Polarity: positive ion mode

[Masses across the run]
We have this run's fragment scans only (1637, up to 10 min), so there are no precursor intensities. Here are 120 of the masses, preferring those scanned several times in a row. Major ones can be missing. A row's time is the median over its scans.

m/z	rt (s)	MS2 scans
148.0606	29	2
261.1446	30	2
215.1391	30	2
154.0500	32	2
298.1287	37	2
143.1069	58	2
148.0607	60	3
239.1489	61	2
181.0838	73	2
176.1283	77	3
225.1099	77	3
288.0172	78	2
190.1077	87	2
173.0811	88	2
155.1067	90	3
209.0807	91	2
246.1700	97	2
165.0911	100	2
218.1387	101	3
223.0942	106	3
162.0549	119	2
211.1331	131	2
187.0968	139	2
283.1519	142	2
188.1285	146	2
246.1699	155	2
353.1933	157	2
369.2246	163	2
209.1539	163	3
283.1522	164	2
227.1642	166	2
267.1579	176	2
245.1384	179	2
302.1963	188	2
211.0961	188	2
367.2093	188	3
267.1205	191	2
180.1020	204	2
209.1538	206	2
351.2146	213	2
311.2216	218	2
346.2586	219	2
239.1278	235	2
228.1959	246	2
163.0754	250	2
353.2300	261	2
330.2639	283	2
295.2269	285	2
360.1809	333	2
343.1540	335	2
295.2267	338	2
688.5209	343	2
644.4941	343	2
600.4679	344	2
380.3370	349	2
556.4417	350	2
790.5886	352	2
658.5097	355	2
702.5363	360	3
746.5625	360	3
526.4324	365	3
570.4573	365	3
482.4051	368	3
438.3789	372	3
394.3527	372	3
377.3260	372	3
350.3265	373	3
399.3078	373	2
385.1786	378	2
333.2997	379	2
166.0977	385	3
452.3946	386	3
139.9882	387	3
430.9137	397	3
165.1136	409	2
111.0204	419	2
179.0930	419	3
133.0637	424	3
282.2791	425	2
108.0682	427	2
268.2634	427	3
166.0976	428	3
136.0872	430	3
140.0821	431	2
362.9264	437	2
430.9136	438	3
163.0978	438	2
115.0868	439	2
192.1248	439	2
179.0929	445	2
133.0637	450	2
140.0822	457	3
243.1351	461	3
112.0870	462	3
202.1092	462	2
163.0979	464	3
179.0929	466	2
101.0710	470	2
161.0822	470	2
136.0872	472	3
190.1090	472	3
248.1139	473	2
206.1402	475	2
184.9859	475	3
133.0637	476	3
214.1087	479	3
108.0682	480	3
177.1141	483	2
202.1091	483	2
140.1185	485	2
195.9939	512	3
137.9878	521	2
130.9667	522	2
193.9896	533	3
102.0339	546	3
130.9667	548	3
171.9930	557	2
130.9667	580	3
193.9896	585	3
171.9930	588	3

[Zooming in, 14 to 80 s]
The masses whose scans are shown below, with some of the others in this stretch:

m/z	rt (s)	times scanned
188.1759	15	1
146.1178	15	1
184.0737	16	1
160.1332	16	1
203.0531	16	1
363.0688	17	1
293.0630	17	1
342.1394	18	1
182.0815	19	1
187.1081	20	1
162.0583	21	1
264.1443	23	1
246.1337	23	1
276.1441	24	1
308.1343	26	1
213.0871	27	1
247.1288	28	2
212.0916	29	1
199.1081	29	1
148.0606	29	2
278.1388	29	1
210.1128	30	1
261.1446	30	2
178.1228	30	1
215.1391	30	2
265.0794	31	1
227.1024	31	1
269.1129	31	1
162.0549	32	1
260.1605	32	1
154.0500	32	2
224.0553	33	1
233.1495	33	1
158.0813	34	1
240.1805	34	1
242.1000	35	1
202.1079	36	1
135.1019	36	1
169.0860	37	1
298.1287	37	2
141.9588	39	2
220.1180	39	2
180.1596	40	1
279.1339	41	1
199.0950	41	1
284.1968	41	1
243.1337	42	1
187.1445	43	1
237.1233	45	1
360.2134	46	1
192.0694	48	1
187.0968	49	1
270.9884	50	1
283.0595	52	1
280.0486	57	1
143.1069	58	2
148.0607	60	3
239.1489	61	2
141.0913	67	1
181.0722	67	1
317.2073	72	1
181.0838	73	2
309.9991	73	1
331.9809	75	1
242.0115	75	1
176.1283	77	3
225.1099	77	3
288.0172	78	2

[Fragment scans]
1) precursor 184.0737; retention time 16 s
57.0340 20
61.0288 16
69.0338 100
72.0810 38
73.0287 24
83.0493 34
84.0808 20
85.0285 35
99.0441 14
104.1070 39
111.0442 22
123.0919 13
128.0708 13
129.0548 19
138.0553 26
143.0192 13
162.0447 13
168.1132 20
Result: Mass differences fit HPO3 to 104.1070. Low-mass fragments fit 138.0553 C7H8NO2+, 129.0548 C6H9O3+, 128.0708 C6H10NO2+, 111.0442 C6H7O2+, 104.1070 C5H14NO+, 99.0441 C5H7O2+, 85.0285 C4H5O2+, 84.0808 C5H10N+, 83.0493 C5H7O+, 73.0287 C3H5O2+, 72.0810 C4H10N+, 69.0338 C4H5O+, 61.0288 C2H5O2+, 57.0340 C3H5O+. Candidate ion formulas, none certain: C5H15NO4P+, score 0.09.

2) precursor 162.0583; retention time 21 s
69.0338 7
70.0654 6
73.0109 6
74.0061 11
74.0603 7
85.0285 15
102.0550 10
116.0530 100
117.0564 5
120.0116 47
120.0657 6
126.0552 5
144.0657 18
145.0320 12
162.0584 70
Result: Likely formula C6H11NO2S ([M+H]+, ion C6H12NO2S+). Likely class: Carboxylic acids and derivatives.
Fragment ions: 69.0338 C4H5O+; 70.0654 C4H8N+; 73.0109 C3H5S+; 74.0061 C2H4NS+; 74.0603 C3H8NO+; 85.0285 C4H5O2+; 102.0550 C4H8NO2+; 116.0530 C5H10NS+; 120.0116 C3H6NO2S+; 126.0552 C6H8NO2+; 145.0320 C6H9O2S+; 162.0584 C6H12NO2S+ precursor
Structure candidates for C6H11NO2S [M+H]+, most likely first: S-allyl-L-cysteine, C=CCSCC(N)C(=O)O, p=32%; 6-methylthiomorpholine-3-carboxylic acid, CC1CNC(C(=O)O)CS1, p=4%; something else, p=64%

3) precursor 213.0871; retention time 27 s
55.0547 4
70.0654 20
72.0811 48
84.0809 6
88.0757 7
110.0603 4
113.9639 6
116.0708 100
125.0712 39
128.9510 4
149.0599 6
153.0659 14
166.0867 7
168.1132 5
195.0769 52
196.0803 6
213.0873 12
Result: Likely formula C9H12N2O4 ([M+H]+, ion C9H13N2O4+).
Fragment ions: 55.0547 C4H7+; 70.0654 C4H8N+; 72.0811 C4H10N+; 84.0809 C5H10N+; 88.0757 C4H10NO+; 110.0603 C6H8NO+; 116.0708 C5H10NO2+; 125.0712 C6H9N2O+; 153.0659 C7H9N2O2+; 195.0769 C9H11N2O3+; 213.0873 C9H13N2O4+ precursor
Structure candidates for C9H12N2O4 [M+H]+, most likely first: O=C(O)CC1NC(=O)C2CCCN2C1=O, p=12%; something else, p=88%

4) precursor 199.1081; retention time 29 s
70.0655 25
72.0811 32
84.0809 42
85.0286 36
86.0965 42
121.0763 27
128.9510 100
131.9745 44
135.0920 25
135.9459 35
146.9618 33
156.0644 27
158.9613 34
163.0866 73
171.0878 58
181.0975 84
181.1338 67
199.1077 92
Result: Ion formula probably C9H15N2O3+.
Fragment ions: 70.0655 C4H8N+; 72.0811 C4H10N+; 84.0809 C5H10N+; 85.0286 C4H5O2+; 86.0965 C5H12N+; 121.0763 C7H9N2+; 135.0920 C8H11N2+; 163.0866 C9H11N2O+; 181.0975 C9H13N2O2+; 199.1077 C9H15N2O3+ precursor

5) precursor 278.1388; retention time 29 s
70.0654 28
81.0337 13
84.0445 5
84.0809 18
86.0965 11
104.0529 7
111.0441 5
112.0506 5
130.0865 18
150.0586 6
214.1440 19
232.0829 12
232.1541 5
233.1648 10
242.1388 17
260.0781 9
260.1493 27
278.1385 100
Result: Ion formula probably C15H20NO4+.
Fragment ions: 70.0654 C4H8N+; 81.0337 C5H5O+; 84.0445 C4H6NO+; 84.0809 C5H10N+; 86.0965 C5H12N+; 111.0441 C6H7O2+; 130.0865 C6H12NO2+; 278.1385 C15H20NO4+ precursor

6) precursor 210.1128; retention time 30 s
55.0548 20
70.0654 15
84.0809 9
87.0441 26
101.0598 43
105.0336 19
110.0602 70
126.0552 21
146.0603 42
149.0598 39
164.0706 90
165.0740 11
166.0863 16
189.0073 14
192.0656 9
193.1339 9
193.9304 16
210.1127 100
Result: Likely formula C11H15NO3 ([M+H]+, ion C11H16NO3+).
Fragment ions: 55.0548 C4H7+; 70.0654 C4H8N+; 84.0809 C5H10N+; 87.0441 C4H7O2+; 101.0598 C5H9O2+; 105.0336 C7H5O+; 110.0602 C6H8NO+; 126.0552 C6H8NO2+; 146.0603 C9H8NO+; 149.0598 C9H9O2+; 164.0706 C9H10NO2+; 166.0863 C9H12NO2+; 210.1127 C11H16NO3+ precursor

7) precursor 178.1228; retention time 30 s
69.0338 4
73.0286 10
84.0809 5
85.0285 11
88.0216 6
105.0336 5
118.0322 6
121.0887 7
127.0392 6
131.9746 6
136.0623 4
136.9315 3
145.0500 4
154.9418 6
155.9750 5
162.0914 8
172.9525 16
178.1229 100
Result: Low-mass fragments fit 84.0809 C5H10N+, 69.0338 C4H5O+.

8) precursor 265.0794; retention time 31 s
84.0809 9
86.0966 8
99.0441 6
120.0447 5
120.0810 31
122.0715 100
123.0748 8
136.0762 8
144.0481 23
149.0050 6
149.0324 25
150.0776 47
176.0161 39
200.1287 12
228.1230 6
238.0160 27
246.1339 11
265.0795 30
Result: Ion formula probably C10H14N2NaO5+. This scan alone may not settle the call.

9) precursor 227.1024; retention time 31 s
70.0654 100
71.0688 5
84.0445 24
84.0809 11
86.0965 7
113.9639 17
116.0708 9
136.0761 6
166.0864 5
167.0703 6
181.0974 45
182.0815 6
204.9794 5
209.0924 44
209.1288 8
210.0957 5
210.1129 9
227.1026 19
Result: Likely Cyclo(Pro-Glu), O=C(O)CCC1NC(=O)C2CCCN2C1=O or a close isomer (C10H14N2O4, [M+H]+). Likely class: Carboxylic acids and derivatives.
Fragment ions: 70.0654 C4H8N+; 84.0445 C4H6NO+; 84.0809 C5H10N+; 86.0965 C5H12N+; 116.0708 C5H10NO2+; 136.0761 C8H10NO+; 166.0864 C9H12NO2+; 167.0703 C9H11O3+; 181.0974 C9H13N2O2+; 182.0815 C9H12NO3+; 209.0924 C10H13N2O3+; 227.1026 C10H15N2O4+ precursor

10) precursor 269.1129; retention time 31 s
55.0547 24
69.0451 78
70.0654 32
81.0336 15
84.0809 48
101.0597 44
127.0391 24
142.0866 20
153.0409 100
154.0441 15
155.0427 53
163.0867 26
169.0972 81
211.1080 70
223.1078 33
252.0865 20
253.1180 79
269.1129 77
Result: Ion formula probably C12H17N2O5+. This scan alone may not settle the call.
Fragment ions: 55.0547 C4H7+; 69.0451 C3H5N2+; 70.0654 C4H8N+; 81.0336 C5H5O+; 84.0809 C5H10N+; 101.0597 C5H9O2+; 127.0391 C6H7O3+; 142.0866 C7H12NO2+; 163.0867 C9H11N2O+; 169.0972 C8H13N2O2+; 211.1080 C10H15N2O3+; 223.1078 C11H15N2O3+; 252.0865 C12H14NO5+; 269.1129 C12H17N2O5+ precursor

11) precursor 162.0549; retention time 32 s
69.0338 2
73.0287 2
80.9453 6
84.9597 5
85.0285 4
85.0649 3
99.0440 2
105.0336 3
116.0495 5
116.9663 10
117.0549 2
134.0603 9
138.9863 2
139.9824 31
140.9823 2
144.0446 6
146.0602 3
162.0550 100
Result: Likely formula C9H7NO2 ([M+H]+, ion C9H8NO2+).

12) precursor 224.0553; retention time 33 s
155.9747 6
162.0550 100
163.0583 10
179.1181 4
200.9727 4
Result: Ion formula C10H10NO5+; adduct and structure open. Another ion of the same compound would help confirm this.
Fragment ions: 162.0550 C9H8NO2+

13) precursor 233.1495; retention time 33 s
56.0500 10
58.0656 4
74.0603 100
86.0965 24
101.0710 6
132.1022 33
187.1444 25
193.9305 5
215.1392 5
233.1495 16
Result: Likely formula C10H20N2O4 ([M+H]+, ion C10H21N2O4+). Likely class: Carboxylic acids and derivatives.
Fragment ions: 56.0500 C3H6N+; 58.0656 C3H8N+; 74.0603 C3H8NO+; 86.0965 C5H12N+; 101.0710 C4H9N2O+; 132.1022 C6H14NO2+; 187.1444 C9H19N2O2+; 215.1392 C10H19N2O3+; 233.1495 C10H21N2O4+ precursor

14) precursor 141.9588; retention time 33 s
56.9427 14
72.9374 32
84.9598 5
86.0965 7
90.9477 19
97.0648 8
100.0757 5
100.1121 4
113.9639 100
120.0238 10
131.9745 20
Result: Reads as inorganic or metal-containing ion.

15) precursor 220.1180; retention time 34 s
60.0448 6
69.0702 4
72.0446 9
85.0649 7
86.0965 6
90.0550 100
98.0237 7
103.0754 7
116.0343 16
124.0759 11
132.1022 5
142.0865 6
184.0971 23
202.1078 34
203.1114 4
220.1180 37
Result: [M+H]+, C9H17NO5, CC(C)(CO)C(O)C(=O)NCCC(=O)O, pantothenic acid [level 2]. Compound class: Organic oxygen compounds / Organooxygen compounds.
Fragment ions: 69.0702 C5H9+; 72.0446 C3H6NO+; 85.0649 C5H9O+; 86.0965 C5H12N+; 90.0550 C3H8NO2+; 98.0237 C4H4NO2+; 103.0754 C5H11O2+ from *C(O)C(C)(C)CO; 116.0343 C4H6NO3+ from *C(=O)NCCC(=O)O; 124.0759 C7H10NO+; 142.0865 C7H12NO2+; 184.0971 C9H14NO3+; 202.1078 C9H16NO4+; 220.1180 C9H18NO5+ precursor

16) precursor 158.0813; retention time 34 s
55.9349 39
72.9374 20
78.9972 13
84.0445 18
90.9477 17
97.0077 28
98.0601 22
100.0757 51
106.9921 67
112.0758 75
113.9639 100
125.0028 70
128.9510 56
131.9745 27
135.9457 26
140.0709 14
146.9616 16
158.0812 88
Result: Likely formula C7H11NO3 ([M+H]+, ion C7H12NO3+). Some main peaks are unassigned, so the spectrum may be mixed.

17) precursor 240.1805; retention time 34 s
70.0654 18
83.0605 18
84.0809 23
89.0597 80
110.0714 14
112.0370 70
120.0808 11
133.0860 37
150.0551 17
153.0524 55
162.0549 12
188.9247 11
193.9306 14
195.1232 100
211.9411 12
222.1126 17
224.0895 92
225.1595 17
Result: Ion formula C10H26NO5+; adduct and structure open. This scan alone may not settle the call.

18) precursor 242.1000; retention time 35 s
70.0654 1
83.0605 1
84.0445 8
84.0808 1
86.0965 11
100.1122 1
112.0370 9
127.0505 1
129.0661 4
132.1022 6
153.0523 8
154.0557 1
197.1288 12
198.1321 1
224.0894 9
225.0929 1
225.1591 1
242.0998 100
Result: Comes out with scan 15, and together they fit one molecule, C9H17NO5, as [M+H]+ there and [M+Na]+ here. So this ion is probably C9H17NNaO5+.
Fragment ions: 70.0654 C4H8N+; 84.0445 C4H6NO+; 84.0808 C5H10N+; 86.0965 C5H12N+; 100.1122 C6H14N+; 112.0370 C3H7NNaO2+; 132.1022 C6H14NO2+; 153.0523 C6H10NaO3+; 224.0894 C9H15NNaO4+; 242.0998 C9H17NNaO5+ precursor

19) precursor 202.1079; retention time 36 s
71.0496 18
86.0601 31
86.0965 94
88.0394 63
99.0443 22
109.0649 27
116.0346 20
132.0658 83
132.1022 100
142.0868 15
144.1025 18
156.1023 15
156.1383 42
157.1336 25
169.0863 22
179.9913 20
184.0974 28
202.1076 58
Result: Likely formula C9H15NO4 ([M+H]+, ion C9H16NO4+). Likely class: Carboxylic acids and derivatives.
Fragment ions: 71.0496 C4H7O+; 86.0601 C4H8NO+; 86.0965 C5H12N+; 88.0394 C3H6NO2+; 99.0443 C5H7O2+; 109.0649 C7H9O+; 116.0346 C4H6NO3+; 132.0658 C5H10NO3+; 132.1022 C6H14NO2+; 142.0868 C7H12NO2+; 144.1025 C7H14NO2+; 156.1023 C8H14NO2+; 184.0974 C9H14NO3+; 202.1076 C9H16NO4+ precursor
Structure candidates for C9H15NO4 [M+H]+, most likely first: 4-(4-oxopentanoylamino)butanoic acid, CC(=O)CCC(=O)NCCCC(=O)O, p=11%; something else, p=89%

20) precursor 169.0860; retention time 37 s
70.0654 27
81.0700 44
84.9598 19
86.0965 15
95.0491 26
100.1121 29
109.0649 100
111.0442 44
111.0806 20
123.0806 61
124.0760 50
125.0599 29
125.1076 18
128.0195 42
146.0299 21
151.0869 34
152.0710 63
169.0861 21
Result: Mass differences fit CH2O2 to 123.0806, C2H4O2 to 109.0649. Low-mass fragments fit 125.0599 C7H9O2+, 124.0760 C7H10NO+, 123.0806 C8H11O+, 111.0806 C7H11O+, 111.0442 C6H7O2+, 109.0649 C7H9O+, 95.0491 C6H7O+, 81.0700 C6H9+.

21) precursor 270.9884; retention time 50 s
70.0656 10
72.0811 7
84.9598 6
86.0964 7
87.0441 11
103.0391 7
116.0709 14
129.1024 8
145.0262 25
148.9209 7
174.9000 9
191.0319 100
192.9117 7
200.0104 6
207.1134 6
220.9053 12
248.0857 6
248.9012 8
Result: Mass differences fit SO3 to 191.0319. Low-mass fragments fit 70.0656 C4H8N+.

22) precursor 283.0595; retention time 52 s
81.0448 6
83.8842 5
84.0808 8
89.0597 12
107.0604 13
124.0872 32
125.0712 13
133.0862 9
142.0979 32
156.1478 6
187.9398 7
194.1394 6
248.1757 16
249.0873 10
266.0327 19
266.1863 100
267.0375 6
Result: Mass differences fit NH3 to 266.0327. Low-mass fragments fit 133.0862 C6H13O3+, 125.0712 C6H9N2O+, 124.0872 C6H10N3+, 107.0604 C6H7N2+, 89.0597 C4H9O2+, 84.0808 C5H10N+, 81.0448 C4H5N2+.

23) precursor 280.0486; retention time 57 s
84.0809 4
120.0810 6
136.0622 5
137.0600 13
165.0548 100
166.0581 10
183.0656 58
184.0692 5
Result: Ion formula probably C9H14NO7S+. Some main peaks are unassigned, so the spectrum may be mixed.

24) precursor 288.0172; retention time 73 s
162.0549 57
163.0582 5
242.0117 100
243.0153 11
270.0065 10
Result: Likely formula C10H9NO7S ([M+H]+, ion C10H10NO7S+).
Fragment ions: 162.0549 C9H8NO2+; 242.0117 C9H8NO5S+; 270.0065 C10H8NO6S+
Structure candidates for C10H9NO7S [M+H]+, most likely first: O=C(O)CC1C(=O)Nc2ccc(OS(=O)(=O)O)cc21 (in silico), p=11%; something else, p=89%

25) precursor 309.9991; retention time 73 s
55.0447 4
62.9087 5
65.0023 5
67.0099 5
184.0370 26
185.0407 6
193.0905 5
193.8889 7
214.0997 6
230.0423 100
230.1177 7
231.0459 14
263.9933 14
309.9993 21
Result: Comes out with scan 24, and together they fit one molecule, C10H9NO7S, as [M+H]+ there and [M+Na]+ here. That would make the ion C10H9NNaO7S+.
Fragment ions: 65.0023 C4HO+; 184.0370 C9H7NNaO2+; 230.0423 C10H9NNaO4+; 263.9933 C9H7NNaO5S+; 309.9993 C10H9NNaO7S+ precursor

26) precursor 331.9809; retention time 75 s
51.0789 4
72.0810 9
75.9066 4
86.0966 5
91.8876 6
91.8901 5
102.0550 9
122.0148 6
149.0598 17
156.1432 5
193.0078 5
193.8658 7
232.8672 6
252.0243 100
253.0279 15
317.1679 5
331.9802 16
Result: Appears at about the same time as scan 24, and the two masses fit one molecule, C10H9NO7S, as [M+H]+ there and [M+2Na-H]+ here. Without that clue: Mass differences fit SO3 to 252.0243. Low-mass fragments fit 102.0550 C4H8NO2+, 86.0966 C5H12N+, 72.0810 C4H10N+. Candidate ion formulas, none certain: C12H11ClNO4S2+, score 0.11.

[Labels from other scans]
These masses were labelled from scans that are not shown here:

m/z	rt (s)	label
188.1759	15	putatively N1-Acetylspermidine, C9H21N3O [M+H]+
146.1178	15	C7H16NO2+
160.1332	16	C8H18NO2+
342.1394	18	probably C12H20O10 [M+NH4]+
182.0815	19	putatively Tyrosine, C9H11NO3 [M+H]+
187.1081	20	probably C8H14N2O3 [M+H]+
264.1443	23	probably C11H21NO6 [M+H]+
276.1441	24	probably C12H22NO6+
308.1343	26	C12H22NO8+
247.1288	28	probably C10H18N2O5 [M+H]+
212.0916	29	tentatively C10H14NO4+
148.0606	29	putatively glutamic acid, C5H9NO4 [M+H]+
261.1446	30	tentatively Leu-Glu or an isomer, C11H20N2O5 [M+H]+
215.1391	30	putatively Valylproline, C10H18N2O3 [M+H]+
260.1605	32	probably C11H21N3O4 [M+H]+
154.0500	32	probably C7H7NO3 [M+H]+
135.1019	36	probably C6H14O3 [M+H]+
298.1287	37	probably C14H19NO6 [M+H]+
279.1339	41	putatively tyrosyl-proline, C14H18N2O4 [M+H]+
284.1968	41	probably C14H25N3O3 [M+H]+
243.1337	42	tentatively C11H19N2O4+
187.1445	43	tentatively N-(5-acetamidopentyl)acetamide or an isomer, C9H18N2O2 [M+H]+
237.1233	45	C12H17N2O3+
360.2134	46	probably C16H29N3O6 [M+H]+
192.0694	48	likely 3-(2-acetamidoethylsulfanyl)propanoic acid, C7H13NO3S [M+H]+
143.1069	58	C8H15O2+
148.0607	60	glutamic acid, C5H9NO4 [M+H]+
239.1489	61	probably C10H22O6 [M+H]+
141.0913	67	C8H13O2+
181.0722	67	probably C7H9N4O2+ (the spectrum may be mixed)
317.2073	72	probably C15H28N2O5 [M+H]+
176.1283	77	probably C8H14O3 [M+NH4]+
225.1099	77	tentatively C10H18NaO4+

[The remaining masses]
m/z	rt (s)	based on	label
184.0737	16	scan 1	unknown
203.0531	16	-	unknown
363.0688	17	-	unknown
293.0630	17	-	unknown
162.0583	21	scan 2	probably C6H11NO2S [M+H]+
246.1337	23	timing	probably [M+H-H2O]+ of the molecule that gives 264.1443 (C11H21NO6)
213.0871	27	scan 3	probably C9H12N2O4 [M+H]+
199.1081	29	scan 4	tentatively C9H15N2O3+
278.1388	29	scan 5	tentatively C15H20NO4+
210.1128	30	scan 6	probably C11H15NO3 [M+H]+
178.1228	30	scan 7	unknown
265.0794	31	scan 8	tentatively C10H14N2NaO5+
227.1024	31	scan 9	likely Cyclo(Pro-Glu) or an isomer, C10H14N2O4 [M+H]+
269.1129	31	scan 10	tentatively C12H17N2O5+
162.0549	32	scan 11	probably C9H7NO2 [M+H]+
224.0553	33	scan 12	probably C10H10NO5+
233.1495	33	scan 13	probably C10H20N2O4 [M+H]+
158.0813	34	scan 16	probably C7H11NO3 [M+H]+ (the spectrum may be mixed)
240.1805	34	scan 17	probably C10H26NO5+
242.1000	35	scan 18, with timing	probably [M+Na]+ of the molecule that gives 220.1180 (putatively pantothenic acid)
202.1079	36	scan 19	probably C9H15NO4 [M+H]+
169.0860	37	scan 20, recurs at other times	unknown (perhaps background, or a peak's tail)
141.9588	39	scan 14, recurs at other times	probably an inorganic or metal-containing ion (perhaps background, or a peak's tail)
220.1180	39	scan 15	putatively pantothenic acid, C9H17NO5 [M+H]+
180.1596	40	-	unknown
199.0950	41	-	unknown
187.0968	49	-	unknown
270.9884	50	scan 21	unknown
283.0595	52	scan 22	unknown
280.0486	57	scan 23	tentatively C9H14NO7S+ (the spectrum may be mixed)
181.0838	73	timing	probably [M+Na]+ of the molecule that gives 176.1283 (C8H14O3)
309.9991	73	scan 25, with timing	probably [M+Na]+ of the molecule that gives 288.0172 (C10H9NO7S)
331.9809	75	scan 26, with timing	probably [M+2Na-H]+ of the molecule that gives 288.0172 (C10H9NO7S)
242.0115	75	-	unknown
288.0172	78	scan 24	probably C10H9NO7S [M+H]+

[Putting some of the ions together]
- At 23 s, 2 masses probably come from one molecule, C11H21NO6: 264.1443 [M+H]+ and 246.1337 [M+H-H2O]+.
- At 39 s, 2 masses probably come from one molecule, putatively pantothenic acid (C9H17NO5): 220.1180 [M+H]+ and 242.1000 [M+Na]+.
- At 77 s, 2 masses probably come from one molecule, C8H14O3: 176.1283 [M+NH4]+ and 181.0838 [M+Na]+.
- At 78 s, 3 masses probably come from one molecule, C10H9NO7S: 288.0172 [M+H]+, 309.9991 [M+Na]+ and 331.9809 [M+2Na-H]+.